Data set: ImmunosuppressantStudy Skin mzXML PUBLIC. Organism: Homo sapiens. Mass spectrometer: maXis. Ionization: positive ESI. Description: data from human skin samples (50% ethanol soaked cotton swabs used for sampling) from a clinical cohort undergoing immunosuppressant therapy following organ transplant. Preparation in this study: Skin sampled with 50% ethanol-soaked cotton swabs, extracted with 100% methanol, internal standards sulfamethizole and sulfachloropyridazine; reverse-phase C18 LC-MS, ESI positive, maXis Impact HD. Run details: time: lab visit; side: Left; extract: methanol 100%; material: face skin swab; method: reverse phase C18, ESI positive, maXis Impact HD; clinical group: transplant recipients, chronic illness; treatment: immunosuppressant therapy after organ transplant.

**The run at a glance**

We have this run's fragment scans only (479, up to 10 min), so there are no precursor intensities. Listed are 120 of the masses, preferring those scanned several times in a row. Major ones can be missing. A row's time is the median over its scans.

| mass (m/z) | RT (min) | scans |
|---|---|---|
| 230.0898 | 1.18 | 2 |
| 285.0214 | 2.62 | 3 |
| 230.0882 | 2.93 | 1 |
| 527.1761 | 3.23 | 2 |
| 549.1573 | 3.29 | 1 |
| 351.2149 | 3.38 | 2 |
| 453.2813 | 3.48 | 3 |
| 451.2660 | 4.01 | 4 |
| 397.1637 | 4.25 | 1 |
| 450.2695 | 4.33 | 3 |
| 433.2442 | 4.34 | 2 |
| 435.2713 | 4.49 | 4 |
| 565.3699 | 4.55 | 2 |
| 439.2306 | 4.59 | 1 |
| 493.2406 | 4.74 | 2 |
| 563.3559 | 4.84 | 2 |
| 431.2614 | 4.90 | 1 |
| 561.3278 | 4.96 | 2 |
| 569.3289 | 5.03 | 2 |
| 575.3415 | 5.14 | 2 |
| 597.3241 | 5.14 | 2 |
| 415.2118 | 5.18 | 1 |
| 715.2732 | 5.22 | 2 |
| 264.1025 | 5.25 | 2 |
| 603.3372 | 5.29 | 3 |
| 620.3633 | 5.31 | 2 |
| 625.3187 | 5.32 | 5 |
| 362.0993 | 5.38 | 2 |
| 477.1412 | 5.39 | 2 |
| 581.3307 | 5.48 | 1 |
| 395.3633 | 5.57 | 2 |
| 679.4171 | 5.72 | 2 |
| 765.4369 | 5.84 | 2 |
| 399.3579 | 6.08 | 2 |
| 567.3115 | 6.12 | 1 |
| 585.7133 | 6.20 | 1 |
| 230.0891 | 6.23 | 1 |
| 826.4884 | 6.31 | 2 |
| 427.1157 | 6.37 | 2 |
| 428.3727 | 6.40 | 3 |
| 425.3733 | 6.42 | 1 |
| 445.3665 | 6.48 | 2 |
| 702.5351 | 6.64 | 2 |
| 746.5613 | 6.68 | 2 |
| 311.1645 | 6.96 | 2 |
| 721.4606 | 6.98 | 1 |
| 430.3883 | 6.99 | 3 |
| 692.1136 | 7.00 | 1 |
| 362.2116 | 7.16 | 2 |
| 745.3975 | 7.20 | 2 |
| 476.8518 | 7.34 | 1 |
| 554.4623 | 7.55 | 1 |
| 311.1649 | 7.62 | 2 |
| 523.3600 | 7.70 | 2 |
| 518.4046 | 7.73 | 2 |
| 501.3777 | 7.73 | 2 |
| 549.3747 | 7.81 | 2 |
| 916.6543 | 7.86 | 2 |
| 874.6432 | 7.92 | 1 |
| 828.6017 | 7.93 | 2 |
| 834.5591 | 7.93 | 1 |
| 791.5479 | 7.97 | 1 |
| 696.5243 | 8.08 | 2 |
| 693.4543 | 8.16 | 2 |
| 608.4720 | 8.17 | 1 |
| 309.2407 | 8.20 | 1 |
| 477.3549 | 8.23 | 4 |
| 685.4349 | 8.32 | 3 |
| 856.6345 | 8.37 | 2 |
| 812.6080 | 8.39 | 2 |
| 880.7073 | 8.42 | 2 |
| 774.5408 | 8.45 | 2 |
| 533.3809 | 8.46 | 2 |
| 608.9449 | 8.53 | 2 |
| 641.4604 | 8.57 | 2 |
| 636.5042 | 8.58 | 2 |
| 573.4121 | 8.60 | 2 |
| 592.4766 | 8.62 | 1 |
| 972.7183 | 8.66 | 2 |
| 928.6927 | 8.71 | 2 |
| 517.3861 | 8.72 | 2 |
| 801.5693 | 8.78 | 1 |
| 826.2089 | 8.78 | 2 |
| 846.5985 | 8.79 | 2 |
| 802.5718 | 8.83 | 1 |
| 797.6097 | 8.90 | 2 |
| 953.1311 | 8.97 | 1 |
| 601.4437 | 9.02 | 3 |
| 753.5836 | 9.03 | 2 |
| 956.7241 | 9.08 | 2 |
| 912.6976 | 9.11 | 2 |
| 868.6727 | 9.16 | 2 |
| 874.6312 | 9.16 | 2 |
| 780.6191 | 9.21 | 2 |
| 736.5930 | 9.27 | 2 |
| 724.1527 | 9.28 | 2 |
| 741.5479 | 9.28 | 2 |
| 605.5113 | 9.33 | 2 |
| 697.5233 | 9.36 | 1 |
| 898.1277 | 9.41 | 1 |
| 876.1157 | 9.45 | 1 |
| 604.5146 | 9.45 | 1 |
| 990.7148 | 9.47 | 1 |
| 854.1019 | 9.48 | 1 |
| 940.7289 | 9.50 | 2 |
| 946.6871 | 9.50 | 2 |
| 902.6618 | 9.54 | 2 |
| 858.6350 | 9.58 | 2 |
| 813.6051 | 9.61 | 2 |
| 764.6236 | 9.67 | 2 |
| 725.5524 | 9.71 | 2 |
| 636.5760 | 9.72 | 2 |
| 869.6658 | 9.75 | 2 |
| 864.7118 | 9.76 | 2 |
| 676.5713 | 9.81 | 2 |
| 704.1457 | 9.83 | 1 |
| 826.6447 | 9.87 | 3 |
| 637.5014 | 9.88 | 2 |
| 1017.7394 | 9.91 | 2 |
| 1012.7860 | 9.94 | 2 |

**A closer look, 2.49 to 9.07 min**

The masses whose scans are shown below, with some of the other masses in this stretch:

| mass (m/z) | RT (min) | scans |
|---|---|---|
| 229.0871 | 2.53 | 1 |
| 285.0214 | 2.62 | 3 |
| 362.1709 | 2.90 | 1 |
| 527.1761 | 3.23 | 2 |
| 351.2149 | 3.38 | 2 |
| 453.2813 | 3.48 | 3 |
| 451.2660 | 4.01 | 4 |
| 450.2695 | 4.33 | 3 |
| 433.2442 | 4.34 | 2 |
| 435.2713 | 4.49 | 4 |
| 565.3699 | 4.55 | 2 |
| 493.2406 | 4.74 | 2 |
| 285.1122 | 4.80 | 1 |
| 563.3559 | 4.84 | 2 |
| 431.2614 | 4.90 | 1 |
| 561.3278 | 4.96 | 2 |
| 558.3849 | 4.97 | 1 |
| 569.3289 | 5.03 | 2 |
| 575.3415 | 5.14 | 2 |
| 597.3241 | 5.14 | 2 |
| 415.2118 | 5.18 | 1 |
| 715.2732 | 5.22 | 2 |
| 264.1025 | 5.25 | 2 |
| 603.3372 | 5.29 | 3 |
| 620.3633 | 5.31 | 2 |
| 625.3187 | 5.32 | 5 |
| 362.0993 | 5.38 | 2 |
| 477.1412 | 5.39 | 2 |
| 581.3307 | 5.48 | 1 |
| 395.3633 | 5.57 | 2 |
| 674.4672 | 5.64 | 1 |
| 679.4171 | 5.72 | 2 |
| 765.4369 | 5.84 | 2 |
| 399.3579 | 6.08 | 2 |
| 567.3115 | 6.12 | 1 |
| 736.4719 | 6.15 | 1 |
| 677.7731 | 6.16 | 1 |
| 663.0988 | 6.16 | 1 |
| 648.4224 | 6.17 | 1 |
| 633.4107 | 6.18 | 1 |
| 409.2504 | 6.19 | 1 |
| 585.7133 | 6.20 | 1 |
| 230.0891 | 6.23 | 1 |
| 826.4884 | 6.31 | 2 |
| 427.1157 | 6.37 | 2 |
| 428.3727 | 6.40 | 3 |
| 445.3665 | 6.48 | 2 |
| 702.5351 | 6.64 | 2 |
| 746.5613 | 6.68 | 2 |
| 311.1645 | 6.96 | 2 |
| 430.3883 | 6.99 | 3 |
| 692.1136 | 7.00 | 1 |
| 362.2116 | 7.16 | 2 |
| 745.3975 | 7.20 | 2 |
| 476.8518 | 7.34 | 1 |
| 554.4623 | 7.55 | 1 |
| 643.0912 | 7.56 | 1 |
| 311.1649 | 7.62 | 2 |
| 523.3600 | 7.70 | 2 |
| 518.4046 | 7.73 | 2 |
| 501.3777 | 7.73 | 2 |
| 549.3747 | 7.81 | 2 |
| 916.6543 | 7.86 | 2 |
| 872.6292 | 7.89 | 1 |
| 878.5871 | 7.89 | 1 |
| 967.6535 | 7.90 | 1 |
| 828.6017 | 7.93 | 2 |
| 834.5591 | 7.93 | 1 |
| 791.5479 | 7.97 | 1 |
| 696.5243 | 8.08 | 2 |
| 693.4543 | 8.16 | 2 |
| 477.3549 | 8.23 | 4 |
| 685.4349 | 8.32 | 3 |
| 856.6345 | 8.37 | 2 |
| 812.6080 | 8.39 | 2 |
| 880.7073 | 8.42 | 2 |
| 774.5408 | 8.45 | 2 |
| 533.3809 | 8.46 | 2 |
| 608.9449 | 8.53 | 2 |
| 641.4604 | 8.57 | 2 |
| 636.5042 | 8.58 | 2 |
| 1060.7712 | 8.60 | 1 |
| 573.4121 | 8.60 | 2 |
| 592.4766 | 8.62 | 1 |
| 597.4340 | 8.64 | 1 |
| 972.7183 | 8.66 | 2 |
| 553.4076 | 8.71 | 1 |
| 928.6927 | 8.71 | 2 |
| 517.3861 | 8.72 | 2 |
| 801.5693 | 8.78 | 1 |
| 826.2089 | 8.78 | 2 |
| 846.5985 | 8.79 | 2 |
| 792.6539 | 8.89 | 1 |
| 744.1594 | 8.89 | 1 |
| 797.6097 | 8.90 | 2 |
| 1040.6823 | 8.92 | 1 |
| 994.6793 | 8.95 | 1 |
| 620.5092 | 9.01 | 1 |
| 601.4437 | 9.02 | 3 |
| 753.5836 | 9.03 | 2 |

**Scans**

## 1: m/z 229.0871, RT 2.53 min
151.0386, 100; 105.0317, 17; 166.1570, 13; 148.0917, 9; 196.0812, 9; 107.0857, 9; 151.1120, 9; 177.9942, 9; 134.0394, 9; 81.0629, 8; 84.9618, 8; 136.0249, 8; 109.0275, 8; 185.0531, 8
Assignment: C14H13O3+; most likely C14H12O3 as [M+H]+. No structure assigned. Estimated probability 0.78.
Peaks: 151.0386 C8H7O3+ (C6H6 lost); 109.0275 C6H5O2+
Ranked candidates for C14H12O3 [M+H]+: oxybenzone, COc1ccc(C(=O)c2ccccc2)c(O)c1 10%; something else 90%

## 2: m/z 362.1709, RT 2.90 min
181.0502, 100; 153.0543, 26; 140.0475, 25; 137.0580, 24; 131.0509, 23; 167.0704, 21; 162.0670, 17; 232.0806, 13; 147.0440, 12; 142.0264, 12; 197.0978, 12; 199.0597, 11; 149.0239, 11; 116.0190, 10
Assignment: Best ion formula, uncertain: C18H24N3O5+. Another ion of the same compound would help confirm this. Estimated probability 0.54.
Peaks: 199.0597 C9H11O5+; 181.0502 C9H9O4+; 167.0704 C9H11O3+; 162.0670 C8H8N3O+; 153.0543 C8H9O3+; 149.0239 C8H5O3+; 147.0440 C9H7O2+; 142.0264 C6H6O4+•; 140.0475 C7H8O3+•; 137.0580 C6H7N3O+•

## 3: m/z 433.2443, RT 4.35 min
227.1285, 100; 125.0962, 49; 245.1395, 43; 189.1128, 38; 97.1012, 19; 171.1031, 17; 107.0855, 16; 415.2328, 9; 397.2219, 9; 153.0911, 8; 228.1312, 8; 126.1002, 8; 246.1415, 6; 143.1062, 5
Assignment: Best ion formula, uncertain: C21H37O9+.
Peaks: 415.2328 C21H35O8+ (H2O lost); 397.2219 C21H33O7+ (2 H2O lost); 245.1395 C12H21O5+; 227.1285 C12H19O4+; 189.1128 C9H17O4+; 153.0911 C9H13O2+; 143.1062 C8H15O2+; 125.0962 C8H13O+; 107.0855 C8H11+; 97.1012 C7H13+

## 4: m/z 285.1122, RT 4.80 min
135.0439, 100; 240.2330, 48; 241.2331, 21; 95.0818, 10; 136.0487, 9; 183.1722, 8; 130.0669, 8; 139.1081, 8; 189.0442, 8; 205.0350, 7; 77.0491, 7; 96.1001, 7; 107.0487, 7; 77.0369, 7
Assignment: C17H17O4+; most likely C17H16O4 as [M+H]+. No structure assigned. Estimated probability 0.75.
Peaks: 135.0439 C8H7O2+; 107.0487 C7H7O+

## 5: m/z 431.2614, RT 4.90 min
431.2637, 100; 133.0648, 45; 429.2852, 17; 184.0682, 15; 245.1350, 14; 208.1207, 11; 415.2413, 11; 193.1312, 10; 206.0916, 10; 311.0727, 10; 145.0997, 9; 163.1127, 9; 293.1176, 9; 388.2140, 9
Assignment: Low-mass fragments fit 163.1127 C11H15O+.

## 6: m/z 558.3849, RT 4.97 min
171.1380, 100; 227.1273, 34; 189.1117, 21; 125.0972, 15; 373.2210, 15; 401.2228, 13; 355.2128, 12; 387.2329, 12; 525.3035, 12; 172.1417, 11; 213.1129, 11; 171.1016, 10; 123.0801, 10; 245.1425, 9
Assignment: C26H56NO11+; most likely C26H52O11 as [M+NH4]+. No structure assigned. This scan alone may not settle the call. Estimated probability 0.89.
Peaks: 227.1273 C12H19O4+; 213.1129 C11H17O4+; 189.1117 C9H17O4+; 171.1380 C10H19O2+; 171.1016 C9H15O3+; 125.0972 C8H13O+; 123.0801 C8H11O+
Ranked candidates for C26H52O11 [M+NH4]+: CCCCCCCC(=O)OCCOCCOCCOCCOCCOCCOCCOCCOCCO 33%; CCCCC(CC)C(=O)OCCOCCOCCOCCOCCOCCOCCOCCOCCO 15%; something else 52%

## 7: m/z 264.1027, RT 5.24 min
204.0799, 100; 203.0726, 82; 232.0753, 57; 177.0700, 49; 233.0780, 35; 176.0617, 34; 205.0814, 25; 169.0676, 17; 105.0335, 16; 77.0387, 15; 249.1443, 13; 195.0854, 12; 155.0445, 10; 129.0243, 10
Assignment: C17H14NO2+; most likely C17H13NO2 as [M+H]+. No structure assigned. Estimated probability 0.95. Class: Benzene and substituted derivatives.
Peaks: 232.0753 C16H10NO+ (CH4O lost); 204.0799 C15H10N+ (C2H4O2 lost); 203.0726 C15H9N+•; 177.0700 C14H9+ (C3H5NO2 lost); 176.0617 C14H8+•; 105.0335 C7H5O+; 77.0387 C6H5+
Ranked candidates for C17H13NO2 [M+H]+: methyl 2-cyano-3,3-diphenylprop-2-enoate, COC(=O)C(C#N)=C(c1ccccc1)c1ccccc1 45%; COC(=O)C(C#N)=C1C=CC=CC(c2ccccc2)=C1 8%; COC(=O)C(C#N)=C1C=CC=CC=C1c1ccccc1 4%; methyl 2-isocyano-3,3-diphenylprop-2-enoate, [C-]#[N+]C(C(=O)OC)=C(c1ccccc1)c1ccccc1 4%; something else 39%

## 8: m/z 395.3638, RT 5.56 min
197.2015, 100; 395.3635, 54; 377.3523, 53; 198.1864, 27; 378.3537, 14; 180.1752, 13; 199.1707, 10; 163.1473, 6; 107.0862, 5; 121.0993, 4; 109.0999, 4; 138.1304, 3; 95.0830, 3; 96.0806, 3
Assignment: Best ion formula, uncertain: C24H47N2O2+. Estimated probability 0.78.
Peaks: 395.3635 C24H47N2O2+ precursor; 377.3523 C24H45N2O+ (H2O lost); 198.1864 C12H24NO+; 197.2015 C12H25N2+; 180.1752 C12H22N+; 163.1473 C12H19+; 107.0862 C8H11+
Ranked candidates for C24H46N2O2 [M+H]+: 1,14-diazacyclohexacosane-2,15-dione, O=C1CCCCCCCCCCCNC(=O)CCCCCCCCCCCN1 35%; something else 65%

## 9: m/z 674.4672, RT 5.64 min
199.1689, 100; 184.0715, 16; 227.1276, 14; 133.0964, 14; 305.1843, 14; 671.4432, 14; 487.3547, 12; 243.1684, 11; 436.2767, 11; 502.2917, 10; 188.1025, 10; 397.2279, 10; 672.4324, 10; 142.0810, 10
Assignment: Low-mass fragments fit 133.0964 C5H13N2O2+.

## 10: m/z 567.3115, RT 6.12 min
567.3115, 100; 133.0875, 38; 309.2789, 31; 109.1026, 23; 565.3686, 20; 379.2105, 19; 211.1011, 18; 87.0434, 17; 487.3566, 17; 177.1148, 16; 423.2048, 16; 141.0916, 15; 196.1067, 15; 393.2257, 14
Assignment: Precursor loses SO3 to 487.3566. Low-mass fragments fit 141.0916 C8H13O2+, 87.0434 C4H7O2+.

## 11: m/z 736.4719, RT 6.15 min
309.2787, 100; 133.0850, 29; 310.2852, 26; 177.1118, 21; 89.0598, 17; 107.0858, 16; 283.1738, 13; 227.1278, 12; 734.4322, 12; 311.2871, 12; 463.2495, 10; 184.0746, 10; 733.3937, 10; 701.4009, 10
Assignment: Low-mass fragments fit 107.0858 C8H11+, 89.0598 C4H9O2+.

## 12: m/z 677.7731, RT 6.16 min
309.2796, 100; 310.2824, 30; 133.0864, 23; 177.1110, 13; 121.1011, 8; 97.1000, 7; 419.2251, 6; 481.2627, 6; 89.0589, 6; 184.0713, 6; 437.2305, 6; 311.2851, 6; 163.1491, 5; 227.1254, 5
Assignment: Low-mass fragments fit 163.1491 C12H19+, 133.0864 C6H13O3+, 121.1011 C9H13+, 89.0589 C4H9O2+.

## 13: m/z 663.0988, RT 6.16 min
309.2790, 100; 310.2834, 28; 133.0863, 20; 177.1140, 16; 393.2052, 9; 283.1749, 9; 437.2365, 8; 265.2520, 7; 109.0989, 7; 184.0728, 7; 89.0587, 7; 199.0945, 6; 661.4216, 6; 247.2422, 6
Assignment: Low-mass fragments fit 133.0863 C6H13O3+, 89.0587 C4H9O2+.

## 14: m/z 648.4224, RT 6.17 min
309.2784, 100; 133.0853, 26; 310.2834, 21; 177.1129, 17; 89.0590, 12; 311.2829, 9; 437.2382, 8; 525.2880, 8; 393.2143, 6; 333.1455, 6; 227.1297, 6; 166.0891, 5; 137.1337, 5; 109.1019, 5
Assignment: Low-mass fragments fit 109.1019 C8H13+, 89.0590 C4H9O2+.

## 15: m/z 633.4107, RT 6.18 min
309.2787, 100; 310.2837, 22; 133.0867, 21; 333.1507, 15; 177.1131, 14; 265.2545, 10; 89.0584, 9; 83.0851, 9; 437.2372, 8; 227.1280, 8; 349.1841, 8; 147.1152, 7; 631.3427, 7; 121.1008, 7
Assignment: Low-mass fragments fit 133.0867 C6H13O3+, 121.1008 C9H13+, 83.0851 C6H11+.

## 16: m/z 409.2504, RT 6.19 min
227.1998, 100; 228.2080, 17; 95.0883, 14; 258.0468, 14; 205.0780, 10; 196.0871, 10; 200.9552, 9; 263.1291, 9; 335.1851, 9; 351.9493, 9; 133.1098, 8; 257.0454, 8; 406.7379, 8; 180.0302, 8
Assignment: No annotation.

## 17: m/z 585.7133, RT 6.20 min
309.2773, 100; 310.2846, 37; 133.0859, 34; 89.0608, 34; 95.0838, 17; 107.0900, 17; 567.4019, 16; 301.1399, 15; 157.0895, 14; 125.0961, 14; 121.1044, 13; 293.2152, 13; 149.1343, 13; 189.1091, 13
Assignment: Low-mass fragments fit 89.0608 C4H9O2+.

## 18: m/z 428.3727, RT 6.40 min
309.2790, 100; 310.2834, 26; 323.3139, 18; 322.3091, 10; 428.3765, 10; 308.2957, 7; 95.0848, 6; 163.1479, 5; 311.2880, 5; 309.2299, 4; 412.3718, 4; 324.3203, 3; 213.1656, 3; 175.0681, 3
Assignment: Ion formula C25H50NO4+; adduct and structure open. Estimated probability 0.98.
Peaks: 428.3765 C25H50NO4+ precursor; 322.3091 C21H40NO+; 308.2957 C20H38NO+; 163.1479 C12H19+; 95.0848 C7H11+
Ranked candidates for C25H50NO4 [M]+: CCCCCCCCC=CCCCCCCCC(=O)OCC[N+](C)(CCO)CCO 35%; CCCCCCCCC=CCCCCCCCC(=O)OCC[N+](C)(C)CC(O)CO 4%; something else 61%

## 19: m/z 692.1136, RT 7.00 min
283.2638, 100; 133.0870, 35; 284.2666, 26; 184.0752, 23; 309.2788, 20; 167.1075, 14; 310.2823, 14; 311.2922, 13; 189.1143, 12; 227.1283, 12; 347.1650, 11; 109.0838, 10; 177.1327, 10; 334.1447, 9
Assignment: Low-mass fragments fit 133.0870 C6H13O3+.

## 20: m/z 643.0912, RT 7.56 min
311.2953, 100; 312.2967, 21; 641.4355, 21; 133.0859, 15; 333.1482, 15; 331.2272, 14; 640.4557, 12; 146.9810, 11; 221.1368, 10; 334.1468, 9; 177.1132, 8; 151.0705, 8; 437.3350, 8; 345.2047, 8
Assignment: No confident match or formula.

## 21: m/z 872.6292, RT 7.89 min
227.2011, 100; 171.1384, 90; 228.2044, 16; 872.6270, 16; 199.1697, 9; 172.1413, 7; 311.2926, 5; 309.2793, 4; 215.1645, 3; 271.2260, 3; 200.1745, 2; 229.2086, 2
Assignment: Likely CCCCCCCCCCCC(=O)OCCOCCOCCOCCOCCOCCOCCOCCOCCOCCOCCOCCOC(=O)CCCCCCC or a close isomer (C44H86O15, [M+NH4]+). Estimated probability 0.75.
Peaks: 872.6270 C44H90NO15+ precursor; 311.2926 C20H39O2+; 227.2011 C14H27O2+; 199.1697 C12H23O2+; 171.1384 C10H19O2+

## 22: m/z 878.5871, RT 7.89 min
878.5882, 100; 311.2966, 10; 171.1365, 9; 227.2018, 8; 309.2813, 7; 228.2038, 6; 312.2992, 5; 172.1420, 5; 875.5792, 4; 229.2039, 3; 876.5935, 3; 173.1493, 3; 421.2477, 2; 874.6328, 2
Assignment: Not annotated.

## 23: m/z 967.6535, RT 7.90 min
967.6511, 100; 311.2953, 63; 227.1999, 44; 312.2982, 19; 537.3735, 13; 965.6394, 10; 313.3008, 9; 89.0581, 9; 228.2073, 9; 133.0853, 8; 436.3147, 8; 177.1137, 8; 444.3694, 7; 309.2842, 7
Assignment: C48H96NaO17+; most likely C48H96O17 as [M+Na]+. No structure assigned. Another ion of the same compound would help confirm this. Estimated probability 0.86.
Peaks: 967.6511 C48H96NaO17+ precursor; 311.2953 C20H39O2+; 227.1999 C14H27O2+; 133.0853 C6H13O3+

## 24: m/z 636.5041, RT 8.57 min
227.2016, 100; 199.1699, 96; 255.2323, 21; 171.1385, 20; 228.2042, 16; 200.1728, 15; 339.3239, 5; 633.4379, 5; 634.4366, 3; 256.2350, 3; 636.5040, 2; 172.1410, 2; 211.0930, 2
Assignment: Likely CCCCCCCCCCCC(=O)OCCOCCOCCOCCOCCOCCOC(=O)CCCCCCCCC or a close isomer (C34H66O9, [M+NH4]+). Estimated probability 0.73.
Peaks: 636.5040 C34H70NO9+ precursor; 339.3239 C22H43O2+; 255.2323 C16H31O2+; 227.2016 C14H27O2+; 199.1699 C12H23O2+; 171.1385 C10H19O2+

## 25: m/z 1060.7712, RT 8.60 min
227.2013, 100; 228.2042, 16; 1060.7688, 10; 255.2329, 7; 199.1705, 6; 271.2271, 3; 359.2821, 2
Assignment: C54H110NO18+; most likely C54H106O18 as [M+NH4]+. No structure assigned. Estimated probability 0.74.
Peaks: 1060.7688 C54H110NO18+ precursor; 255.2329 C16H31O2+; 227.2013 C14H27O2+; 199.1705 C12H23O2+
Ranked candidates for C54H106O18 [M+NH4]+: CCCCCCCCCCCC(=O)OCCOCCOCCOCCOCCOCCOCCOCCOCCOCCOCCOCCOCCOCCOCCOC(=O)CCCCCCCCCCC (in silico) 12%; CCCCCCCCCCCCCC(=O)OCCOCCOCCOCCOCCOCCOCCOCCOCCOCCOCCOCCOCCOCCOCCOC(=O)CCCCCCCCC (in silico) 5%; something else 83%

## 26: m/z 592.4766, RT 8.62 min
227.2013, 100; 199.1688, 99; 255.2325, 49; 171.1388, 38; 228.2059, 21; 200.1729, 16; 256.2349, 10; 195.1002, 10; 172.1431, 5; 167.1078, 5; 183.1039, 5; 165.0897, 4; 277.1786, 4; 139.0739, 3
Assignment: C32H66NO8+; most likely C32H62O8 as [M+NH4]+. No structure assigned. This scan alone may not settle the call. Estimated probability 0.86.
Peaks: 255.2325 C16H31O2+; 227.2013 C14H27O2+; 199.1688 C12H23O2+; 171.1388 C10H19O2+
Ranked candidates for C32H62O8 [M+NH4]+: CCCCCCCCCCCCCC(=O)OCCOCCOCCOCCOCCOC(=O)CCCCCCC (in silico) 16%; CCCCCCCCCCCC(=O)OCCOCCOCCOCCOCCOC(=O)CCCCCCCCC 3%; something else 81%

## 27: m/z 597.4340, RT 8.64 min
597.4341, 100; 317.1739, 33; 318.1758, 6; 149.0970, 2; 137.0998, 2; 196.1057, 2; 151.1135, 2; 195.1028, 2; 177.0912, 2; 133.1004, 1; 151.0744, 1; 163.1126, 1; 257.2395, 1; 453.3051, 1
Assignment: Appears at about the same time as scan 26, and the two masses fit one molecule, C32H62O8, as [M+NH4]+ there and [M+Na]+ here. So this ion is probably C32H62NaO8+.

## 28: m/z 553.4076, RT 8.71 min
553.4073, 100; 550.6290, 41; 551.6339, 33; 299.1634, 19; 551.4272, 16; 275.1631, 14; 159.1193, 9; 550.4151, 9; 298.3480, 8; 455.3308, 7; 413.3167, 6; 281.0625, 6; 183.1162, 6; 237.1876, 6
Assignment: No annotation.

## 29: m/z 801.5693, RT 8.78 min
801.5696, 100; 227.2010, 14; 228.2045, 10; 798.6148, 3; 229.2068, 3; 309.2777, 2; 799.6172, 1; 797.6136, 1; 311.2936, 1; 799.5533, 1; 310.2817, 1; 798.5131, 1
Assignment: [M+Na]+ of C42H82O12; a weak lead is CCCCCCCCCCCC(=O)OCCOCCOCCOCCOCCOCCOCCOCCOCCOC(=O)CCCCCCCCCCC or something close to it. Estimated probability 0.66.
Peaks: 801.5696 C42H82NaO12+ precursor; 311.2936 C20H39O2+; 227.2010 C14H27O2+

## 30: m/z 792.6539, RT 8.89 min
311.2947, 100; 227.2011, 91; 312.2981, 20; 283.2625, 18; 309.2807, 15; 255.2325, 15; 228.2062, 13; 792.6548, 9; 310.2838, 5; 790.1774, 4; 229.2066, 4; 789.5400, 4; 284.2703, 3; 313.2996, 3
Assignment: [M+NH4]+ of C44H86O10; a weak lead is CCCCCCCCCCCCCCCCCC(=O)OCCOCCOCCOCCOCCOCCOCCOC(=O)CCCCCCCCCCC or something close to it. Estimated probability 0.55. Class: Glycerolipids.
Peaks: 792.6548 C44H90NO10+ precursor; 311.2947 C20H39O2+; 283.2625 C18H35O2+; 255.2325 C16H31O2+; 227.2011 C14H27O2+

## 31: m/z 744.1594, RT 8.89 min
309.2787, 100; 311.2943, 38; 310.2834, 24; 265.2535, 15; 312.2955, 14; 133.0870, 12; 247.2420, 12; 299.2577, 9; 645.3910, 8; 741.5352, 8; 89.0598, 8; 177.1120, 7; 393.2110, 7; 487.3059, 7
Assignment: Low-mass fragments fit 133.0870 C6H13O3+, 89.0598 C4H9O2+.

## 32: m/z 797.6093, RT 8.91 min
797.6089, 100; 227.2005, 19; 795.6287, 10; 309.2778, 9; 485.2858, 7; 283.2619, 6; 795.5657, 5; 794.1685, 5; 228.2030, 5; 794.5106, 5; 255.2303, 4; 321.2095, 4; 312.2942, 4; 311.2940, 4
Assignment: Elutes with scan 30, and the two masses fit one molecule, C44H86O10, as [M+NH4]+ there and [M+Na]+ here. So this ion is probably C44H86NaO10+.

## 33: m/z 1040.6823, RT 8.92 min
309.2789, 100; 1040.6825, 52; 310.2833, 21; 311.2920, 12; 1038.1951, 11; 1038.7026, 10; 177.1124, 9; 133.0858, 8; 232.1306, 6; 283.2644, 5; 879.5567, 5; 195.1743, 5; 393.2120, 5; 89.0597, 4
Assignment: Best ion formula, uncertain: C48H90N13O12+. Estimated probability 0.82.
Peaks: 1040.6825 C48H90N13O12+ precursor; 879.5567 C43H75N8O11+; 311.2920 C16H35N6+; 283.2644 C18H35O2+; 195.1743 C13H23O+

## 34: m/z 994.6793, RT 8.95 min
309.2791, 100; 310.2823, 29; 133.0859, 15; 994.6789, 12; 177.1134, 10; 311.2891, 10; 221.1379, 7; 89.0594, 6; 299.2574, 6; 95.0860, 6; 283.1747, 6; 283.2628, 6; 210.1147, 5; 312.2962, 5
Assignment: Low-mass fragments fit 95.0860 C7H11+, 89.0594 C4H9O2+.

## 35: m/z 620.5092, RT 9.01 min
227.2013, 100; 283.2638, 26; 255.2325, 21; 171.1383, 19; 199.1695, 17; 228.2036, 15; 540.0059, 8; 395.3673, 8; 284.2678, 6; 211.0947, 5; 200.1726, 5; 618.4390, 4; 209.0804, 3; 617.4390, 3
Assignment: [M+NH4]+ of C34H66O8; a weak lead is CCCCCCCCCCCCCCCC(=O)OCCOCCOCCOCCOCCOC(=O)CCCCCCC or something close to it. Estimated probability 0.52. Class: Fatty Acyls.
Peaks: 283.2638 C18H35O2+; 255.2325 C16H31O2+; 227.2013 C14H27O2+; 199.1695 C12H23O2+; 171.1383 C10H19O2+

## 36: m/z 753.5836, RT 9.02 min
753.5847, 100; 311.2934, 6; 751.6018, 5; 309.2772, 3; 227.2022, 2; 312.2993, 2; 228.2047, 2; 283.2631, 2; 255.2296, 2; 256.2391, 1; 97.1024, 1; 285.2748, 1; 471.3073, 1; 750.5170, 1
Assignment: Not annotated.

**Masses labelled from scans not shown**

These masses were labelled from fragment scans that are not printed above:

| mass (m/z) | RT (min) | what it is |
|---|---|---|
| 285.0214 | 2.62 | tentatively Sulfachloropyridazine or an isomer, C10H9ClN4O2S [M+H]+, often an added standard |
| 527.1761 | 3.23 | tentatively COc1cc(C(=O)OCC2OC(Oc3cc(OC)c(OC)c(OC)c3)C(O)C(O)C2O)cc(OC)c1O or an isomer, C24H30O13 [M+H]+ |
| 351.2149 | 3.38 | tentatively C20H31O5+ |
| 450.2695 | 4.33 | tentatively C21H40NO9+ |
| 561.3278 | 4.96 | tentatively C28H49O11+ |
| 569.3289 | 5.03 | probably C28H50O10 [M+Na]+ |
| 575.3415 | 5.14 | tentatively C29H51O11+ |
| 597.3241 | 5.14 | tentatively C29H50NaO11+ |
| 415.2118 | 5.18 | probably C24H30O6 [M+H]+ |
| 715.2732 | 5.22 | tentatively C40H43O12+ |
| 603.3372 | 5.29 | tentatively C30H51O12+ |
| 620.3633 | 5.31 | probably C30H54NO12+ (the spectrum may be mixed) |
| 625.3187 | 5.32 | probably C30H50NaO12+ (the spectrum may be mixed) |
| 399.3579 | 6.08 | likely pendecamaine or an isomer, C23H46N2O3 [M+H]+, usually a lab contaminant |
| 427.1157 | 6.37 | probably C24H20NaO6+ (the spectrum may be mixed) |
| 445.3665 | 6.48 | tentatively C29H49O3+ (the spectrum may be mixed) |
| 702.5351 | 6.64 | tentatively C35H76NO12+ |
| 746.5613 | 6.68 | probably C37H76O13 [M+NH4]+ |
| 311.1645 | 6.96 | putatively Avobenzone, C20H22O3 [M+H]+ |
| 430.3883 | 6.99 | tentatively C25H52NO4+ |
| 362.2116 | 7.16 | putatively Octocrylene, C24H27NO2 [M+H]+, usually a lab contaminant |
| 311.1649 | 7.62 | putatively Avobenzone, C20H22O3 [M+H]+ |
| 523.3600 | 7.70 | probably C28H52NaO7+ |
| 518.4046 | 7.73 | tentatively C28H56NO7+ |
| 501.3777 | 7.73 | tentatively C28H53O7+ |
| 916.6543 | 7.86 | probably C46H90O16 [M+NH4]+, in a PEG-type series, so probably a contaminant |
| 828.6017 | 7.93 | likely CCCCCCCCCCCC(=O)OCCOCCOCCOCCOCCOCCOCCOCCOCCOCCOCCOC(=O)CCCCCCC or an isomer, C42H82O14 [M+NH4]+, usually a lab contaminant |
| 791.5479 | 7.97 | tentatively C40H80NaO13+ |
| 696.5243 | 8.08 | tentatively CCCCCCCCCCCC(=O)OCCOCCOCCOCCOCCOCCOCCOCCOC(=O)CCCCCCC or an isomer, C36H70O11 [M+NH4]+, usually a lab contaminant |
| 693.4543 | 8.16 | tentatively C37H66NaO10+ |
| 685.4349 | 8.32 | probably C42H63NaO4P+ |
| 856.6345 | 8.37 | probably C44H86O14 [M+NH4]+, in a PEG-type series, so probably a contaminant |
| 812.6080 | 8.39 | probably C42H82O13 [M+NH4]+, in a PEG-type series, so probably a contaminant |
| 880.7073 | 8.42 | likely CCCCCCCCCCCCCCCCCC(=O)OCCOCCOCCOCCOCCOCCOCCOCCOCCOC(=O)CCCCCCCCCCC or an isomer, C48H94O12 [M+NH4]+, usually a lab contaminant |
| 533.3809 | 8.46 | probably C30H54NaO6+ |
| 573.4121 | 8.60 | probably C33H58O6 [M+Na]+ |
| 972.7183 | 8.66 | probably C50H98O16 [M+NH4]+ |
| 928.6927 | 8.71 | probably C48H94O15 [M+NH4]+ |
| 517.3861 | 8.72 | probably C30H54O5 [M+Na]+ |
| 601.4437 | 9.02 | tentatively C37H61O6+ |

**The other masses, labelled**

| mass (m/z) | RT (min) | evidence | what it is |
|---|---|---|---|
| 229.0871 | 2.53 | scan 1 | probably C14H12O3 [M+H]+ |
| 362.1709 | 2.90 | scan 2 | tentatively C18H24N3O5+ |
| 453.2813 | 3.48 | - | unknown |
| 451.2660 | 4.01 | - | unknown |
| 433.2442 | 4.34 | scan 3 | tentatively C21H37O9+ |
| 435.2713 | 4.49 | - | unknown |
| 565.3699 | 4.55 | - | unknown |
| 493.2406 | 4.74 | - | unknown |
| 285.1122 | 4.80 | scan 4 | probably C17H16O4 [M+H]+ |
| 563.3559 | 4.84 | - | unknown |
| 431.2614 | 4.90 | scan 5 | unknown |
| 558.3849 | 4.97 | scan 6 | probably C26H52O11 [M+NH4]+ |
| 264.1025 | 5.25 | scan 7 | probably C17H13NO2 [M+H]+ |
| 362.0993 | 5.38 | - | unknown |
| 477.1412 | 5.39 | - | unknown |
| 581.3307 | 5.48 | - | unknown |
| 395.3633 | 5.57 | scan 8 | tentatively C24H47N2O2+ |
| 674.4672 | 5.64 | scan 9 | unknown |
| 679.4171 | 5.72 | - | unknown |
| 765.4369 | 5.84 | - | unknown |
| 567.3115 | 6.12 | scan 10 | unknown |
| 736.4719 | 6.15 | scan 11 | unknown |
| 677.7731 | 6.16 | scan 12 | unknown |
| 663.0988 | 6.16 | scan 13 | unknown |
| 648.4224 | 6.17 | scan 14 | unknown |
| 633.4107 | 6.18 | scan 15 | unknown |
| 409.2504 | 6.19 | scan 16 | unknown |
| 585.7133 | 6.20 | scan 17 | unknown |
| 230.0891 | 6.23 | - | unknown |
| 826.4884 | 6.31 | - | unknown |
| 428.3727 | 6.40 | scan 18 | C25H50NO4+ |
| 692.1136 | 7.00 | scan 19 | unknown |
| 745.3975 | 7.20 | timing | probably [2M+Na]+ of the molecule that gives 362.2116 (putatively Octocrylene), usually a lab contaminant |
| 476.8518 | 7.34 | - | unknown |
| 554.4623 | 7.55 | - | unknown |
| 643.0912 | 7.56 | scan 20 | unknown |
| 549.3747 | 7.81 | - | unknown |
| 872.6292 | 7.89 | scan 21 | likely CCCCCCCCCCCC(=O)OCCOCCOCCOCCOCCOCCOCCOCCOCCOCCOCCOCCOC(=O)CCCCCCC or an isomer, C44H86O15 [M+NH4]+, usually a lab contaminant |
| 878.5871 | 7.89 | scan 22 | unknown |
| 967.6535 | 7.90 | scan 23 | probably C48H96O17 [M+Na]+ |
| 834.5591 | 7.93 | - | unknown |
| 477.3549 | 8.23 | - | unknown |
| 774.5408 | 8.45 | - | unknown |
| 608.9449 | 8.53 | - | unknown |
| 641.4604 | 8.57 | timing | probably [M+Na]+ of the molecule that gives 636.5042 (C34H66O9), usually a lab contaminant |
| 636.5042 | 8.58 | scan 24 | likely CCCCCCCCCCCC(=O)OCCOCCOCCOCCOCCOCCOC(=O)CCCCCCCCC or an isomer, C34H66O9 [M+NH4]+, usually a lab contaminant |
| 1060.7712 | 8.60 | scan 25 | probably C54H106O18 [M+NH4]+ |
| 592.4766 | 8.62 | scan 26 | probably C32H62O8 [M+NH4]+, in a PEG-type series, so probably a contaminant |
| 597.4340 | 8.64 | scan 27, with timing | probably [M+Na]+ of the molecule that gives 592.4766 (C32H62O8), in a PEG-type series, so probably a contaminant |
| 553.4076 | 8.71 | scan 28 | unknown |
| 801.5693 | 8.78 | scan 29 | tentatively CCCCCCCCCCCC(=O)OCCOCCOCCOCCOCCOCCOCCOCCOCCOC(=O)CCCCCCCCCCC or an isomer, C42H82O12 [M+Na]+, usually a lab contaminant |
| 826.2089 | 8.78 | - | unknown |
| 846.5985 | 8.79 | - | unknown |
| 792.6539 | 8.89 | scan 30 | tentatively CCCCCCCCCCCCCCCCCC(=O)OCCOCCOCCOCCOCCOCCOCCOC(=O)CCCCCCCCCCC or an isomer, C44H86O10 [M+NH4]+, usually a lab contaminant |
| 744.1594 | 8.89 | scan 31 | unknown |
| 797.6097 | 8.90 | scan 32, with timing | probably [M+Na]+ of the molecule that gives 792.6539 (C44H86O10), usually a lab contaminant |
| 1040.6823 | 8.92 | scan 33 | tentatively C48H90N13O12+ |
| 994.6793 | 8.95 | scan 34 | unknown |
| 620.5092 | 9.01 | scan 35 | tentatively CCCCCCCCCCCCCCCC(=O)OCCOCCOCCOCCOCCOC(=O)CCCCCCC or an isomer, C34H66O8 [M+NH4]+, usually a lab contaminant |
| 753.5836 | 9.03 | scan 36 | unknown |

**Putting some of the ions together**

- At 7.16 min, 2 masses probably come from one molecule, putatively Octocrylene (C24H27NO2), usually a lab contaminant: 362.2116 [M+H]+ and 745.3975 [2M+Na]+.
- At 8.58 min, 2 masses probably come from one molecule, likely CCCCCCCCCCCC(=O)OCCOCCOCCOCCOCCOCCOC(=O)CCCCCCCCC or an isomer (C34H66O9), usually a lab contaminant: 636.5042 [M+NH4]+ and 641.4604 [M+Na]+.
- At 8.62 min, 2 masses probably come from one molecule, C32H62O8, in a PEG-type series, so probably a contaminant: 592.4766 [M+NH4]+ and 597.4340 [M+Na]+.
- At 8.89 min, 2 masses probably come from one molecule, tentatively CCCCCCCCCCCCCCCCCC(=O)OCCOCCOCCOCCOCCOCCOCCOC(=O)CCCCCCCCCCC or an isomer (C44H86O10), usually a lab contaminant: 792.6539 [M+NH4]+ and 797.6097 [M+Na]+.